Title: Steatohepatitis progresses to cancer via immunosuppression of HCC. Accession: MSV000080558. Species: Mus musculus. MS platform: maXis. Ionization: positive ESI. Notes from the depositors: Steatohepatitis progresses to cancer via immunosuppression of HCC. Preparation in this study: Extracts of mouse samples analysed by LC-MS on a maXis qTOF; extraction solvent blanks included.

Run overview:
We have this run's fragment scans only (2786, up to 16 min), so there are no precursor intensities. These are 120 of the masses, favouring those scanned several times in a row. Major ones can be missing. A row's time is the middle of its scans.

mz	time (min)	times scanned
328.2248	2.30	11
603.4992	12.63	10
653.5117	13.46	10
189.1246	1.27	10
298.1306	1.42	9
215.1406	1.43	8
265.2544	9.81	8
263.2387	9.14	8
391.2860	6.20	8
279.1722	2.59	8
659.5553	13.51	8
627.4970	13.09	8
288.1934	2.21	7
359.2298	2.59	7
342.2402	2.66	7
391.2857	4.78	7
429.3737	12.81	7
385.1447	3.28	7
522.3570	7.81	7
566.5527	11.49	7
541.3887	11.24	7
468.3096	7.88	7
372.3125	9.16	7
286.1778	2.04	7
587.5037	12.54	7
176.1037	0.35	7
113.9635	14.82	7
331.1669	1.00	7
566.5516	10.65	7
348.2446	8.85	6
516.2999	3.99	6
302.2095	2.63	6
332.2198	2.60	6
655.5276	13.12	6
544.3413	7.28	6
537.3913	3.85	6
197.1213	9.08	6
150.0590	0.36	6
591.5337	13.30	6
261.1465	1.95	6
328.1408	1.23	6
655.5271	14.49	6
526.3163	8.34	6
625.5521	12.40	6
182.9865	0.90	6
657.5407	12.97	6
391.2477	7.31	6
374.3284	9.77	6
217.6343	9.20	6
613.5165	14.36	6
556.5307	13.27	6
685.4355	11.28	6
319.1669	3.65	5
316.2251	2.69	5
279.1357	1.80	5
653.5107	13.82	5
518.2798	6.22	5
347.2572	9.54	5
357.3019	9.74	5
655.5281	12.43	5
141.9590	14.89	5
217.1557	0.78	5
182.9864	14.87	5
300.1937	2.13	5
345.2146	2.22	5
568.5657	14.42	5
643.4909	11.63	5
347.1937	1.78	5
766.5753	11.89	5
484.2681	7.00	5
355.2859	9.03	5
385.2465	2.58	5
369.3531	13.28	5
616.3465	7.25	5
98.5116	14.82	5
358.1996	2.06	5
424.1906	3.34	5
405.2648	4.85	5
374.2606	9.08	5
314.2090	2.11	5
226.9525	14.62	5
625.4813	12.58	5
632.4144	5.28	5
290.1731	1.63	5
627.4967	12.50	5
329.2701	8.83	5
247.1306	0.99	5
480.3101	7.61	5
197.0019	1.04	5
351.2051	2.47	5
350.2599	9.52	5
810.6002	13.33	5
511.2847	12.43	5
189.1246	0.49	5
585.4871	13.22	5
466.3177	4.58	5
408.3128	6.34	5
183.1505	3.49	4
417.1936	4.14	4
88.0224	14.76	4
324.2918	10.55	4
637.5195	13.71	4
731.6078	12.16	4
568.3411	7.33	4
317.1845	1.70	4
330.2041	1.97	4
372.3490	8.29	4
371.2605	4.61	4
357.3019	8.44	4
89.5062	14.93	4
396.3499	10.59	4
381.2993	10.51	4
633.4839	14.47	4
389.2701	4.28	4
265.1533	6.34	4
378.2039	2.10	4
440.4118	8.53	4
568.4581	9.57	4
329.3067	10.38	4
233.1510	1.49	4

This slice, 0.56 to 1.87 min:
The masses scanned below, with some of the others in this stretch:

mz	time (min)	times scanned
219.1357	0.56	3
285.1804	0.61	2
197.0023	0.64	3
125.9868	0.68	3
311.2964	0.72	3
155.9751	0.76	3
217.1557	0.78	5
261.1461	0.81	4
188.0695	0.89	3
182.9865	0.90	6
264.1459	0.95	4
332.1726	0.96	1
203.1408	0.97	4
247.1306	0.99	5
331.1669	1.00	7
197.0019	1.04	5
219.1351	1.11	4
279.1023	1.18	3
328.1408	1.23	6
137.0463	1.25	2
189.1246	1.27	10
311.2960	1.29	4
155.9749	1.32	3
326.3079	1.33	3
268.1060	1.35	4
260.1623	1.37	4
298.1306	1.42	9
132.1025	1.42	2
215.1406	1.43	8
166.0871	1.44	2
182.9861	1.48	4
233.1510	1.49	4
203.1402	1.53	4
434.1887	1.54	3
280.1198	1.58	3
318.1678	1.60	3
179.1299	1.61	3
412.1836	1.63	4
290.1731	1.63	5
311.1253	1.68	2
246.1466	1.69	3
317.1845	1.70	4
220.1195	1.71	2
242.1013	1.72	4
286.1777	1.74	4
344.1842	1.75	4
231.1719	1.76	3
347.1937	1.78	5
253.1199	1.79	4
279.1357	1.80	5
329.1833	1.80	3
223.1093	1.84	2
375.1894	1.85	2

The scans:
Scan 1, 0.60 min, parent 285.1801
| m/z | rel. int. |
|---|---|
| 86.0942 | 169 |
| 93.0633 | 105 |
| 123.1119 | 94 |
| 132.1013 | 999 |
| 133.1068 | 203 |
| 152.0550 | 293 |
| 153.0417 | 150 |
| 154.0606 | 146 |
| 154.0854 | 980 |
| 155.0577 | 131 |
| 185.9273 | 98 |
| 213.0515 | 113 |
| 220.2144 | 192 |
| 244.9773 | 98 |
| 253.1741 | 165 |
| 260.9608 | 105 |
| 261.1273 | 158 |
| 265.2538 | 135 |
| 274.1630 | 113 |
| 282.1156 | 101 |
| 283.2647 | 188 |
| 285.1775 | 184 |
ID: The ion is C12H26N2NaO4+. This ion alone may not settle the call. Estimated probability 0.98.

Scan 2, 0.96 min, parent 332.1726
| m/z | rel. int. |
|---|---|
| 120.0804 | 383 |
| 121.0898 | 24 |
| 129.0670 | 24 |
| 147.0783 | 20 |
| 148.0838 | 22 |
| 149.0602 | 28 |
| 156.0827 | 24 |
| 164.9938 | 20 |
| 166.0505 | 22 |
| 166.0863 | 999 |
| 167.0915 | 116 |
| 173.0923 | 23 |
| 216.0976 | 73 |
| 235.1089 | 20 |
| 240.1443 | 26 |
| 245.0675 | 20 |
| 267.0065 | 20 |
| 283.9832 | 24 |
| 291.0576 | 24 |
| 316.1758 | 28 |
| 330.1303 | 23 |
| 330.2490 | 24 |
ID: Ion formula probably C18H23N2O4+. What was isolated is the M+1 isotope of that ion. Estimated probability 0.56.

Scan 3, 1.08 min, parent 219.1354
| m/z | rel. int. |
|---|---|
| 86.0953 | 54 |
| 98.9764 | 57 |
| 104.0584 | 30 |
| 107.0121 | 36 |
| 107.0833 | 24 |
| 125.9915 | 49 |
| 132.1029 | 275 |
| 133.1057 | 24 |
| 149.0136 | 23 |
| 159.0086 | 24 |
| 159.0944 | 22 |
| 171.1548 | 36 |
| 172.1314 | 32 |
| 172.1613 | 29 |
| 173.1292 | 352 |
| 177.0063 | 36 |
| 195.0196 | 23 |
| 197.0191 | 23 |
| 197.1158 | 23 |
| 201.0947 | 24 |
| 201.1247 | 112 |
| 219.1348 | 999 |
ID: Assigned ions: 201.1247 C9H17N2O3+, 173.1292 C8H17N2O2+, 132.1029 C6H14NO2+. Likely formula C9H18N2O4 ([M+H]+, ion C9H19N2O4+). Estimated probability 0.95. Class: Carboxylic acids and derivatives.
Ranked candidates for C9H18N2O4 [M+H]+:
- Serylleucine, CC(C)CC(NC(=O)C(N)CO)C(=O)O (0.23)
- CC(C)CC(NC(=O)C(O)CN)C(=O)O (0.20)
- not listed (0.57)

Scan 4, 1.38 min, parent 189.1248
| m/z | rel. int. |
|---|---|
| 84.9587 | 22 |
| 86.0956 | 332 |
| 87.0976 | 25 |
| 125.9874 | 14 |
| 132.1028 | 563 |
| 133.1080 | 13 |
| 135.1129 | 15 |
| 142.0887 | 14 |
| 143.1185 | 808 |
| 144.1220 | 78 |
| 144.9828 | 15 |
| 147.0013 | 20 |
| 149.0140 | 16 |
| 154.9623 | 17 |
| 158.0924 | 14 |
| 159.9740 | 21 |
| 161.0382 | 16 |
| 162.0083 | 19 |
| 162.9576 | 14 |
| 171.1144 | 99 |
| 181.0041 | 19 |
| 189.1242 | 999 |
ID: Assigned product ions: 143.1185 C7H15N2O+, 132.1028 C6H14NO2+. Likely formula C8H16N2O3 ([M+H]+, ion C8H17N2O3+). Estimated probability 0.98. Class: Carboxylic acids and derivatives.
Ranked candidates for C8H16N2O3 [M+H]+:
- Gly-Ile, CCC(C)C(NC(=O)CN)C(=O)O (0.17)
- not listed (0.83)

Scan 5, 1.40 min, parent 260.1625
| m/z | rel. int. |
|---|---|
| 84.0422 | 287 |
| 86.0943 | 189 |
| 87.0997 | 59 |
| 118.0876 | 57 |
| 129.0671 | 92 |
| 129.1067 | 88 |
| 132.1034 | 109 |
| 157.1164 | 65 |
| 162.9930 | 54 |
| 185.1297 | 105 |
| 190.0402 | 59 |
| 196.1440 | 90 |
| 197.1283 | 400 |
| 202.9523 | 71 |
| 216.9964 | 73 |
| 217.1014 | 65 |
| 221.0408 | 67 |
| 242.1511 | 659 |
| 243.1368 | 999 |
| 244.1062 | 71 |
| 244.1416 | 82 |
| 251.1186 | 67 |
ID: Assigned product ions: 243.1368 C11H19N2O4+, 242.1511 C11H20N3O3+, 197.1283 C10H17N2O2+, 132.1034 C6H14NO2+. Likely formula C11H21N3O4 ([M+H]+, ion C11H22N3O4+). Estimated probability 0.94. Class: Carboxylic acids and derivatives.

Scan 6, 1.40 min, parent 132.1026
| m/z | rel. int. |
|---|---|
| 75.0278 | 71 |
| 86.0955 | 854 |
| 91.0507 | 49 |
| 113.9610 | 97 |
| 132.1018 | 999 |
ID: The ion is C6H14NO2+. Estimated probability 1.00. Class: Carboxylic acids and derivatives. Possibly formed in the source.

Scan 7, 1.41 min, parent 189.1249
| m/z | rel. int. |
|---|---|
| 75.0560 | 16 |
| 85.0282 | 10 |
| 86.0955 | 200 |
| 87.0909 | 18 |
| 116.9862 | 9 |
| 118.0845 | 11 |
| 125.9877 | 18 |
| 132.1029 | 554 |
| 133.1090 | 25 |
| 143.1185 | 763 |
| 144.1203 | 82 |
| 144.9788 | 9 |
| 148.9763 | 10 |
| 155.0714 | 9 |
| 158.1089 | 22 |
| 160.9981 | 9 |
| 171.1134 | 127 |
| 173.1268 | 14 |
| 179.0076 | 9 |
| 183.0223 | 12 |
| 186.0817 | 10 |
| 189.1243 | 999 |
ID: Peaks explained: 143.1185 C7H15N2O+, 132.1029 C6H14NO2+. Likely formula C8H16N2O3 ([M+H]+, ion C8H17N2O3+). Estimated probability 1.00.
Ranked candidates for C8H16N2O3 [M+H]+:
- Gly-Ile, CCC(C)C(NC(=O)CN)C(=O)O (0.17)
- not listed (0.83)

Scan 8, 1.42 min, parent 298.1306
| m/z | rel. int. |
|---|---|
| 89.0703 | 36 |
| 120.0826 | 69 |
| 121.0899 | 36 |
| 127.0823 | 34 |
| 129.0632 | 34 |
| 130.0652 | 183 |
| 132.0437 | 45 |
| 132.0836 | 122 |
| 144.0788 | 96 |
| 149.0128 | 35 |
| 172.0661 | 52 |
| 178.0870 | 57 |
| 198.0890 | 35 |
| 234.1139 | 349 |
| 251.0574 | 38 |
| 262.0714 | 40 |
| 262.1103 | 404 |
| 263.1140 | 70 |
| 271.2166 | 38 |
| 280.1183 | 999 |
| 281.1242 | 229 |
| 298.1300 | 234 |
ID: Likely formula C14H19NO6 ([M+H]+, ion C14H20NO6+). Estimated probability 0.90. Class: Carboxylic acids and derivatives.
Ranked candidates for C14H19NO6 [M+H]+:
- O=C(O)C(Cc1ccccc1)NCC1(O)OCC(O)C1O (0.24)
- O=C(O)C(Cc1ccccc1)NCC(=O)C(O)C(O)CO (0.19)
- not listed (0.57)

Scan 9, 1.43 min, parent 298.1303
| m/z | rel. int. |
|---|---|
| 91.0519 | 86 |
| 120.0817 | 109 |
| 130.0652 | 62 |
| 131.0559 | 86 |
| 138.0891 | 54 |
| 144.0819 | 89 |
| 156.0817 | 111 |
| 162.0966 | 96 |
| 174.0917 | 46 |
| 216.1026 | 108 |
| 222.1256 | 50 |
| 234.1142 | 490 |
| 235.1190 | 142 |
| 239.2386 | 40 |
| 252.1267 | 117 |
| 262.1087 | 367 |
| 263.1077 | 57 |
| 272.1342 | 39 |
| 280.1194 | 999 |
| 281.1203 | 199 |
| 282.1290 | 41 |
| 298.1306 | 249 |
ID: Fragment formulas: 280.1194 C14H18NO5+, 262.1087 C14H16NO4+, 234.1142 C13H16NO3+, 216.1026 C13H14NO2+, 156.0817 C11H10N+, 120.0817 C8H10N+. Likely formula C14H19NO6 ([M+H]+, ion C14H20NO6+). Estimated probability 0.92.
Ranked candidates for C14H19NO6 [M+H]+:
- O=C(O)C(Cc1ccccc1)NCC1(O)OCC(O)C1O (0.24)
- O=C(O)C(Cc1ccccc1)NCC(=O)C(O)C(O)CO (0.19)
- not listed (0.57)

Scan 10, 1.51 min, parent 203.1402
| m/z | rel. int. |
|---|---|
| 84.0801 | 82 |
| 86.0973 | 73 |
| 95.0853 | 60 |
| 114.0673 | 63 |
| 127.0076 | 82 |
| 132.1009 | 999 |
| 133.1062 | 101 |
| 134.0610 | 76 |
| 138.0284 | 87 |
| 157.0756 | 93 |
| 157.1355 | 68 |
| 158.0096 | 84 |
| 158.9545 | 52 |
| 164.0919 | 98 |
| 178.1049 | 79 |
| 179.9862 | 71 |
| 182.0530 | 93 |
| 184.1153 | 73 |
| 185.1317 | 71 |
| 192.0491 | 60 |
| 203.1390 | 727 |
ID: Fragments: 132.1009 C6H14NO2+, 86.0973 C5H12N+, 84.0801 C5H10N+. Likely formula C9H18N2O3 ([M+H]+, ion C9H19N2O3+). Estimated probability 0.92. Class: Carboxylic acids and derivatives.
Ranked candidates for C9H18N2O3 [M+H]+:
- Ala-Leu, CC(C)CC(NC(=O)C(C)N)C(=O)O (0.13)
- Ala-Ile, CCC(C)C(NC(=O)C(C)N)C(=O)O (0.11)
- not listed (0.76)

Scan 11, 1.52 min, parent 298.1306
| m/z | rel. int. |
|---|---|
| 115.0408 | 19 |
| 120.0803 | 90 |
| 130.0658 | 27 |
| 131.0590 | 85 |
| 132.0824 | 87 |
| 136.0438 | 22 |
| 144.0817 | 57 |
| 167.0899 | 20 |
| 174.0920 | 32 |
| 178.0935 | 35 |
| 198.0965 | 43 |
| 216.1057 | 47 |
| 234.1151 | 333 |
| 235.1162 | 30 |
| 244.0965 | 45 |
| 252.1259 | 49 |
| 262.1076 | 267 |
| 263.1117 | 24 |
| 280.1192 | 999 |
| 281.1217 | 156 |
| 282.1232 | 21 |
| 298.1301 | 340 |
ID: Peaks explained: 280.1192 C14H18NO5+, 262.1076 C14H16NO4+, 234.1151 C13H16NO3+. Likely formula C14H19NO6 ([M+H]+, ion C14H20NO6+). Estimated probability 0.95. Class: Carboxylic acids and derivatives.
Ranked candidates for C14H19NO6 [M+H]+:
- O=C(O)C(Cc1ccccc1)NCC1(O)OCC(O)C1O (0.24)
- O=C(O)C(Cc1ccccc1)NCC(=O)C(O)C(O)CO (0.19)
- not listed (0.57)

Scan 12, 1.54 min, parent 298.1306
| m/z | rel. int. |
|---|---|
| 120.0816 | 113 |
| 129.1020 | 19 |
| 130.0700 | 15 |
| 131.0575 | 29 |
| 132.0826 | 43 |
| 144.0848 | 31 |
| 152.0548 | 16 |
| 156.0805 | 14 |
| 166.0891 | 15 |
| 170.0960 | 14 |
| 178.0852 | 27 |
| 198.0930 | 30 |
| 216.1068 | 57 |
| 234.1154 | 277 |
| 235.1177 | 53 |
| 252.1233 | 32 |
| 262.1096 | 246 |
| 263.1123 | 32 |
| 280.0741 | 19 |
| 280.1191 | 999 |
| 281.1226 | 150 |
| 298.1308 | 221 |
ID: Assigned product ions: 280.1191 C14H18NO5+, 262.1096 C14H16NO4+, 120.0816 C8H10N+. Likely formula C14H19NO6 ([M+H]+, ion C14H20NO6+). Estimated probability 0.95. Class: Carboxylic acids and derivatives.
Ranked candidates for C14H19NO6 [M+H]+:
- O=C(O)C(Cc1ccccc1)NCC1(O)OCC(O)C1O (0.24)
- O=C(O)C(Cc1ccccc1)NCC(=O)C(O)C(O)CO (0.19)
- not listed (0.57)

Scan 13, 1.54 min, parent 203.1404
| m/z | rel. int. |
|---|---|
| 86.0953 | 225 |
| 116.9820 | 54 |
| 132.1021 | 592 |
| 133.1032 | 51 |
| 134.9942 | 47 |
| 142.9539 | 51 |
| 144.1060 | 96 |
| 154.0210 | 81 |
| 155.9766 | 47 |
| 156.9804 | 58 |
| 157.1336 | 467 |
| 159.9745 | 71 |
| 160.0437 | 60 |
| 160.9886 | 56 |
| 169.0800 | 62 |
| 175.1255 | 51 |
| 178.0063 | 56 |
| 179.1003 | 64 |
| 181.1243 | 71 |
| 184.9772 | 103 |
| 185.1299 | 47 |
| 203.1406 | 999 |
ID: Fragment formulas: 157.1336 C8H17N2O+, 132.1021 C6H14NO2+, 86.0953 C5H12N+. Likely formula C9H18N2O3 ([M+H]+, ion C9H19N2O3+). Estimated probability 1.00. Class: Carboxylic acids and derivatives.
Ranked candidates for C9H18N2O3 [M+H]+:
- Ala-Leu, CC(C)CC(NC(=O)C(C)N)C(=O)O (0.36)
- Ala-Ile, CCC(C)C(NC(=O)C(C)N)C(=O)O (0.19)
- H-Beta-Ala-Leu-OH, CC(C)CC(NC(=O)CCN)C(=O)O (0.06)
- not listed (0.39)

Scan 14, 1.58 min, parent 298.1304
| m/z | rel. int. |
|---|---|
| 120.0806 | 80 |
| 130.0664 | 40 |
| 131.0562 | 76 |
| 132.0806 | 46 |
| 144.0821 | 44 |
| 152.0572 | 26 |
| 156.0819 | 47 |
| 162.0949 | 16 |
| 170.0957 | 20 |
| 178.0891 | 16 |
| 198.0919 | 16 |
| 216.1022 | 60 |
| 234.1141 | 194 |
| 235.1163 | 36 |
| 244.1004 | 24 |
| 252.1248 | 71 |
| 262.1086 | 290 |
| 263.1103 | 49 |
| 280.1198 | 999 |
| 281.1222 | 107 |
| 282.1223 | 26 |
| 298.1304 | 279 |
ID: Likely formula C14H19NO6 ([M+H]+, ion C14H20NO6+). Estimated probability 0.95. Class: Carboxylic acids and derivatives.
Ranked candidates for C14H19NO6 [M+H]+:
- O=C(O)C(Cc1ccccc1)NCC1(O)OCC(O)C1O (0.24)
- O=C(O)C(Cc1ccccc1)NCC(=O)C(O)C(O)CO (0.19)
- not listed (0.57)

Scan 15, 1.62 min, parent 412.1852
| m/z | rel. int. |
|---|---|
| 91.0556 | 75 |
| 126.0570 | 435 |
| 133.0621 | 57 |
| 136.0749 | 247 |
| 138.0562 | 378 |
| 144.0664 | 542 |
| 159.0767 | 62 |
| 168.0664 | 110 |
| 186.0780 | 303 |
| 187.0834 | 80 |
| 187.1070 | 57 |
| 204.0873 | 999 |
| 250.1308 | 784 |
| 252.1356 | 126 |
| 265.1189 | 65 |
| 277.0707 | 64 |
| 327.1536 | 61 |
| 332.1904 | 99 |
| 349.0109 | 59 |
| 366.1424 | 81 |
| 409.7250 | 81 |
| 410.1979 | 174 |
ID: Fragments: 250.1308 C10H20NO6+, 204.0873 C8H14NO5+. Likely formula C16H29NO11 ([M+H]+, ion C16H30NO11+). Estimated probability 0.93. Class: Organooxygen compounds.
Ranked candidates for C16H29NO11 [M+H]+:
- CCOC1OC(CO)C(O)C(OC2OC(CO)C(O)C(O)C2O)C1NC(C)=O (in silico) (0.16)
- CCOC1OC(CO)C(O)C(OC2OC(CO)C(O)C(O)C2NC(C)=O)C1O (0.03)
- not listed (0.81)

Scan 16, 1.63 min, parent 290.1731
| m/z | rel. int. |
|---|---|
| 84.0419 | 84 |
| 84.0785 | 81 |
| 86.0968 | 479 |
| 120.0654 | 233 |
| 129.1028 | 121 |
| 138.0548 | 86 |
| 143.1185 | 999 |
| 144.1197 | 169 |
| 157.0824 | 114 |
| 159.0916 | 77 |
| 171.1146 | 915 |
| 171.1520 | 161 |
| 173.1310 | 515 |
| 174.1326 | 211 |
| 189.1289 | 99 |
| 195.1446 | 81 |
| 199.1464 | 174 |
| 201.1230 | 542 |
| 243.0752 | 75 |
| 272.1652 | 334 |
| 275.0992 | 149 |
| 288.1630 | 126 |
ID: Peaks explained: 201.1230 C9H17N2O3+, 171.1146 C8H15N2O2+, 143.1185 C7H15N2O+, 86.0968 C5H12N+. Likely formula C12H23N3O5 ([M+H]+, ion C12H24N3O5+). Estimated probability 0.96.

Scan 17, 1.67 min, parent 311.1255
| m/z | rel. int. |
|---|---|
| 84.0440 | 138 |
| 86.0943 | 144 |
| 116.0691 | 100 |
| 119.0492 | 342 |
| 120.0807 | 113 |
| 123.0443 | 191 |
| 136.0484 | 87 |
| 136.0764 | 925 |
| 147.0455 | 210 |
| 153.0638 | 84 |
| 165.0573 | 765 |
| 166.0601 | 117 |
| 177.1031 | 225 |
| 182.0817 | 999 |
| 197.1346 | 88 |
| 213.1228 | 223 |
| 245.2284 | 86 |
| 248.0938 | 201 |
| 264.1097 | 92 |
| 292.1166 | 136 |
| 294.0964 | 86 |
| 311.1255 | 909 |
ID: Assigned product ions: 182.0817 C9H12NO3+, 136.0764 C8H10NO+. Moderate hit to Glutamyltyrosine, NC(CCC(=O)NC(Cc1ccc(O)cc1)C(=O)O)C(=O)O; C14H18N2O6 as [M+H]+. The formula is firmer than the structure.

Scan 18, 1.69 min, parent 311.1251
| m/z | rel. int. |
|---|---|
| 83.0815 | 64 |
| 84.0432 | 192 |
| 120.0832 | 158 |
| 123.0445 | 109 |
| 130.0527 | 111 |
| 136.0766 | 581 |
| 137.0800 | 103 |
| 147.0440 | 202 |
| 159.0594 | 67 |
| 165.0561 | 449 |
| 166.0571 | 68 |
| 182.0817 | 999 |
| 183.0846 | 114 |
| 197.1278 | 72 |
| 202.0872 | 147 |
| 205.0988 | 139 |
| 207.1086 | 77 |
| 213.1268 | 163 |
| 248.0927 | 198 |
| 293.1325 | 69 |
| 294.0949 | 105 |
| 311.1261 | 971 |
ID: Fragment formulas: 248.0927 C13H14NO4+, 182.0817 C9H12NO3+, 165.0561 C9H9O3+, 147.0440 C9H7O2+, 136.0766 C8H10NO+, 84.0432 C4H6NO+. C14H18N2O6, [M+H]+: Glutamyltyrosine or an isomer (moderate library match). NC(CCC(=O)NC(Cc1ccc(O)cc1)C(=O)O)C(=O)O

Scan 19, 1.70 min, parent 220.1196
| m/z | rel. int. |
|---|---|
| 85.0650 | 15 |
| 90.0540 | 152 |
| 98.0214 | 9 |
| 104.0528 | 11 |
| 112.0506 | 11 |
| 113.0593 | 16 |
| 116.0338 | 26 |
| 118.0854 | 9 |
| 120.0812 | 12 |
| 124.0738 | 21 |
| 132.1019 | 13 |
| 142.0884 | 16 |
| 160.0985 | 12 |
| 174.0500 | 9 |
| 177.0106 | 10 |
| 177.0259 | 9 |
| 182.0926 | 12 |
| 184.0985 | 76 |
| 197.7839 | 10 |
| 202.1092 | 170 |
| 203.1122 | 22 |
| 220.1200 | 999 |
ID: Assigned ions: 202.1092 C9H16NO4+, 184.0985 C9H14NO3+, 116.0338 C4H6NO3+, 113.0593 C6H9O2+, 90.0540 C3H8NO2+, 85.0650 C5H9O+. Tentative: pantothenic acid (C9H17NO5, [M+H]+), CC(C)(CO)C(O)C(=O)NCCC(=O)O, or a close isomer. Compound class: Organooxygen compounds.

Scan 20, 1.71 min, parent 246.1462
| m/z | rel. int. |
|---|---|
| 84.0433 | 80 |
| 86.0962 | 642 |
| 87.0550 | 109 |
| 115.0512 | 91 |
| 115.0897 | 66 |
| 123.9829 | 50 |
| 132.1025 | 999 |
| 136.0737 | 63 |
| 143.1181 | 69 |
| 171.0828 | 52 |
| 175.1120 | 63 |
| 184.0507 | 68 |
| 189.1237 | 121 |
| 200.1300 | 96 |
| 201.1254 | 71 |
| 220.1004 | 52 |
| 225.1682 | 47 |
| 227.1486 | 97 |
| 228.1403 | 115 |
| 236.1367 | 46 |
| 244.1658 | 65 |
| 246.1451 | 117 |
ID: Assigned ions: 189.1237 C8H17N2O3+, 132.1025 C6H14NO2+, 115.0512 C4H7N2O2+, 87.0550 C3H7N2O+, 86.0962 C5H12N+, 84.0433 C4H6NO+. Likely formula C10H19N3O4 ([M+H]+, ion C10H20N3O4+). Estimated probability 0.97. Class: Carboxylic acids and derivatives.
Ranked candidates for C10H19N3O4 [M+H]+:
- Gly-Gly-Leu, CC(C)CC(NC(=O)CNC(=O)CN)C(=O)O (0.22)
- Gly-Gly-Ile, CCC(C)C(NC(=O)CNC(=O)CN)C(=O)O (0.07)
- not listed (0.71)

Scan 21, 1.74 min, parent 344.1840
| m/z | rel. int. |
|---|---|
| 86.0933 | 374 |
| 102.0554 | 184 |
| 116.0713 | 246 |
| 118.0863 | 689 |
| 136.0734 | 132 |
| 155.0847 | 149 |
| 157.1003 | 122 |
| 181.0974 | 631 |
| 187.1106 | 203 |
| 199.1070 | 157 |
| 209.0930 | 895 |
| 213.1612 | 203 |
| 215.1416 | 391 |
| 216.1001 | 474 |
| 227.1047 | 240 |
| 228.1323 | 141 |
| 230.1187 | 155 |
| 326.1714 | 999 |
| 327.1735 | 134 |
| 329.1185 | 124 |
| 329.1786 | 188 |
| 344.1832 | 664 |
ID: Fragments: 326.1714 C15H24N3O5+, 209.0930 C10H13N2O3+. Likely formula C15H25N3O6 ([M+H]+, ion C15H26N3O6+). Estimated probability 0.93.
Ranked candidates for C15H25N3O6 [M+H]+:
- Glu-Val-Pro, CC(C)C(NC(=O)C(N)CCC(=O)O)C(=O)N1CCCC1C(=O)O (0.19)
- not listed (0.81)

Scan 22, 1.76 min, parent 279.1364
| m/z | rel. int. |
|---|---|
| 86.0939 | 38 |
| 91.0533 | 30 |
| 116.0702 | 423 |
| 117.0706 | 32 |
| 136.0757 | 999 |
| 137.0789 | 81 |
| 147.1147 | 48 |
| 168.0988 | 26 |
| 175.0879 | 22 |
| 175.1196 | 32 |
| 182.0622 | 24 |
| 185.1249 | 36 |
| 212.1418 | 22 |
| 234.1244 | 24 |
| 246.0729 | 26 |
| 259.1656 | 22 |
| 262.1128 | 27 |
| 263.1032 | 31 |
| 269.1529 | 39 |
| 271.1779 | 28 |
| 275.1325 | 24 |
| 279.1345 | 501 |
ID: Diagnostic: 136.0757 tyrosine immonium. Level 3: C14H18N2O4 | [M+H]+ | tyrosyl-proline or isomer | NC(Cc1ccc(O)cc1)C(=O)N1CCCC1C(=O)O

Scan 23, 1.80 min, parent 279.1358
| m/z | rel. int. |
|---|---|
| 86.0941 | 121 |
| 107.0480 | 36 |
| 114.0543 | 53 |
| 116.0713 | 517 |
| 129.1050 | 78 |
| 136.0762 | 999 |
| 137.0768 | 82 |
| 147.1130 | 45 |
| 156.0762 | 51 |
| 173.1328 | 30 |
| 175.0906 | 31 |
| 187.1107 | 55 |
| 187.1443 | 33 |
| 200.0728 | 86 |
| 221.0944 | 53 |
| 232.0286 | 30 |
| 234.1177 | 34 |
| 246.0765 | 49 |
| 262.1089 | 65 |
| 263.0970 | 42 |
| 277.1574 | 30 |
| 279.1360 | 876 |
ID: Marker ions: 136.0762 tyrosine immonium. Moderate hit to tyrosyl-proline, C1CCN(C(=O)C(N)Cc2ccc(O)cc2)C1C(=O)O; C14H18N2O4 as [M+H]+. The formula is firmer than the structure. Class: Organic acids and derivatives / Carboxylic acids and derivatives.

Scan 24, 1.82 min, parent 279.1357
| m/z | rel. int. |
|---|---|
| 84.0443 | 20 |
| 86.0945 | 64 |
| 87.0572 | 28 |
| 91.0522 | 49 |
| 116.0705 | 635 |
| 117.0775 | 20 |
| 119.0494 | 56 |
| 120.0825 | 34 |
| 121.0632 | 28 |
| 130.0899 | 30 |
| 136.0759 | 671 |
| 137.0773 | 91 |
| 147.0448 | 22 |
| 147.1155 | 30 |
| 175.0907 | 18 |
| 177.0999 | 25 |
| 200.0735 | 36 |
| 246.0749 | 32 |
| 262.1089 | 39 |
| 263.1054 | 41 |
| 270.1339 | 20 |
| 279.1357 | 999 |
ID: Peaks explained: 136.0759 C8H10NO+, 116.0705 C5H10NO2+. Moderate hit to tyrosyl-proline, NC(Cc1ccc(O)cc1)C(=O)N1CCCC1C(=O)O; C14H18N2O4 as [M+H]+. The formula is firmer than the structure.

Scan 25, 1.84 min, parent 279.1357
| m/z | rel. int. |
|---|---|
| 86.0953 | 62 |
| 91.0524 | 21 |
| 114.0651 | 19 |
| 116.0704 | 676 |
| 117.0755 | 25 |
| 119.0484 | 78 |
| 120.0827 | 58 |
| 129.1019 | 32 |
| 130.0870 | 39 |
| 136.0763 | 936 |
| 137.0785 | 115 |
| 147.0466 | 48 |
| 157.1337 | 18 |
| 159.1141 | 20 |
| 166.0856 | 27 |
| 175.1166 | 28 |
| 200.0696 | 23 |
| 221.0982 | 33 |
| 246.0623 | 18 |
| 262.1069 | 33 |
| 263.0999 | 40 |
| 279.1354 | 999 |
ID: Peaks explained: 262.1069 C14H16NO4+, 136.0763 C8H10NO+, 119.0484 C8H7O+, 116.0704 C5H10NO2+, 86.0953 C5H12N+. [M+H]+ of C14H18N2O4. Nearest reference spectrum tyrosyl-proline, NC(Cc1ccc(O)cc1)C(=O)N1CCCC1C(=O)O; the fit is partial, so an isomer is as likely. Belongs to Organic acids and derivatives > Carboxylic acids and derivatives.

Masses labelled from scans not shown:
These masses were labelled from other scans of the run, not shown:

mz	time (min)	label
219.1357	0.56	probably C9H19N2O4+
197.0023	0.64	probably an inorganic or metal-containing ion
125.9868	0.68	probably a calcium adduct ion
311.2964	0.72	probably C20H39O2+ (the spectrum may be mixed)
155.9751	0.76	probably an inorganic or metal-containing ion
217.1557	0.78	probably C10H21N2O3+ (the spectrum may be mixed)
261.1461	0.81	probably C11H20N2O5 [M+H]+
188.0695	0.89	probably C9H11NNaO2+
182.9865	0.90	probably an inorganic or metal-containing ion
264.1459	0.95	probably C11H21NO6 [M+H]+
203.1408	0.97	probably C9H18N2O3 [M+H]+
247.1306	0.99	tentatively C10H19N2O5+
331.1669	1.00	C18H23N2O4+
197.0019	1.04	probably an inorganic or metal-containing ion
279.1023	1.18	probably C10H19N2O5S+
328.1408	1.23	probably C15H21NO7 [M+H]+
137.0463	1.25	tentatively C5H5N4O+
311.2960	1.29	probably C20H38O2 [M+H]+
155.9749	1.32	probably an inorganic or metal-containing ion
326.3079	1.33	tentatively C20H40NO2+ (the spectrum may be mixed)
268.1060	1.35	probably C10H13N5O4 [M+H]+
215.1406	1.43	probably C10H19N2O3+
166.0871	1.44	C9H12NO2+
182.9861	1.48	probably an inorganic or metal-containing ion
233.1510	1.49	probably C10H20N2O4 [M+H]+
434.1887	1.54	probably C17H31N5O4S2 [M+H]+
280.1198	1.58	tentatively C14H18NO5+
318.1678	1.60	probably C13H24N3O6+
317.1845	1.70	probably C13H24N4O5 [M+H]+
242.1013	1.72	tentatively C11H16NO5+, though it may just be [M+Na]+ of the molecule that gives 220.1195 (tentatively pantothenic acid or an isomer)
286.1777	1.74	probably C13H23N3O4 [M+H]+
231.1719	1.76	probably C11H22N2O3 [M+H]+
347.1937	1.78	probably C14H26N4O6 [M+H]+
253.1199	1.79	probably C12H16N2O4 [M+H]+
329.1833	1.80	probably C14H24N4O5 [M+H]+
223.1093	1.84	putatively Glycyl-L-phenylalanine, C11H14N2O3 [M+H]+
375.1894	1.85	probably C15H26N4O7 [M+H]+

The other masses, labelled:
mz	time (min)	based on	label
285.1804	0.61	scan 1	probably C12H26N2NaO4+
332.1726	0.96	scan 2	perhaps an isotope peak of C18H23N2O4+
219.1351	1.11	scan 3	probably C9H18N2O4 [M+H]+
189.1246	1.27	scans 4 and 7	probably C8H16N2O3 [M+H]+
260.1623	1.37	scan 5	probably C11H21N3O4 [M+H]+
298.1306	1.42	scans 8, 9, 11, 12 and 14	probably C14H19NO6 [M+H]+
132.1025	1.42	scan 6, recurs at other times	C6H14NO2+ (perhaps background, or a peak's tail)
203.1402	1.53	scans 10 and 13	probably C9H18N2O3 [M+H]+
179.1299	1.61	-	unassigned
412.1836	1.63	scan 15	probably C16H29NO11 [M+H]+
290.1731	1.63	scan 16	probably C12H23N3O5 [M+H]+
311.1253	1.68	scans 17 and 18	tentatively Glutamyltyrosine or an isomer, C14H18N2O6 [M+H]+
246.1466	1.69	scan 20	probably C10H19N3O4 [M+H]+
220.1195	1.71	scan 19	tentatively pantothenic acid or an isomer, C9H17NO5 [M+H]+
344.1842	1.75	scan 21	probably C15H25N3O6 [M+H]+
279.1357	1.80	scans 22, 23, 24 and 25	tentatively tyrosyl-proline or an isomer, C14H18N2O4 [M+H]+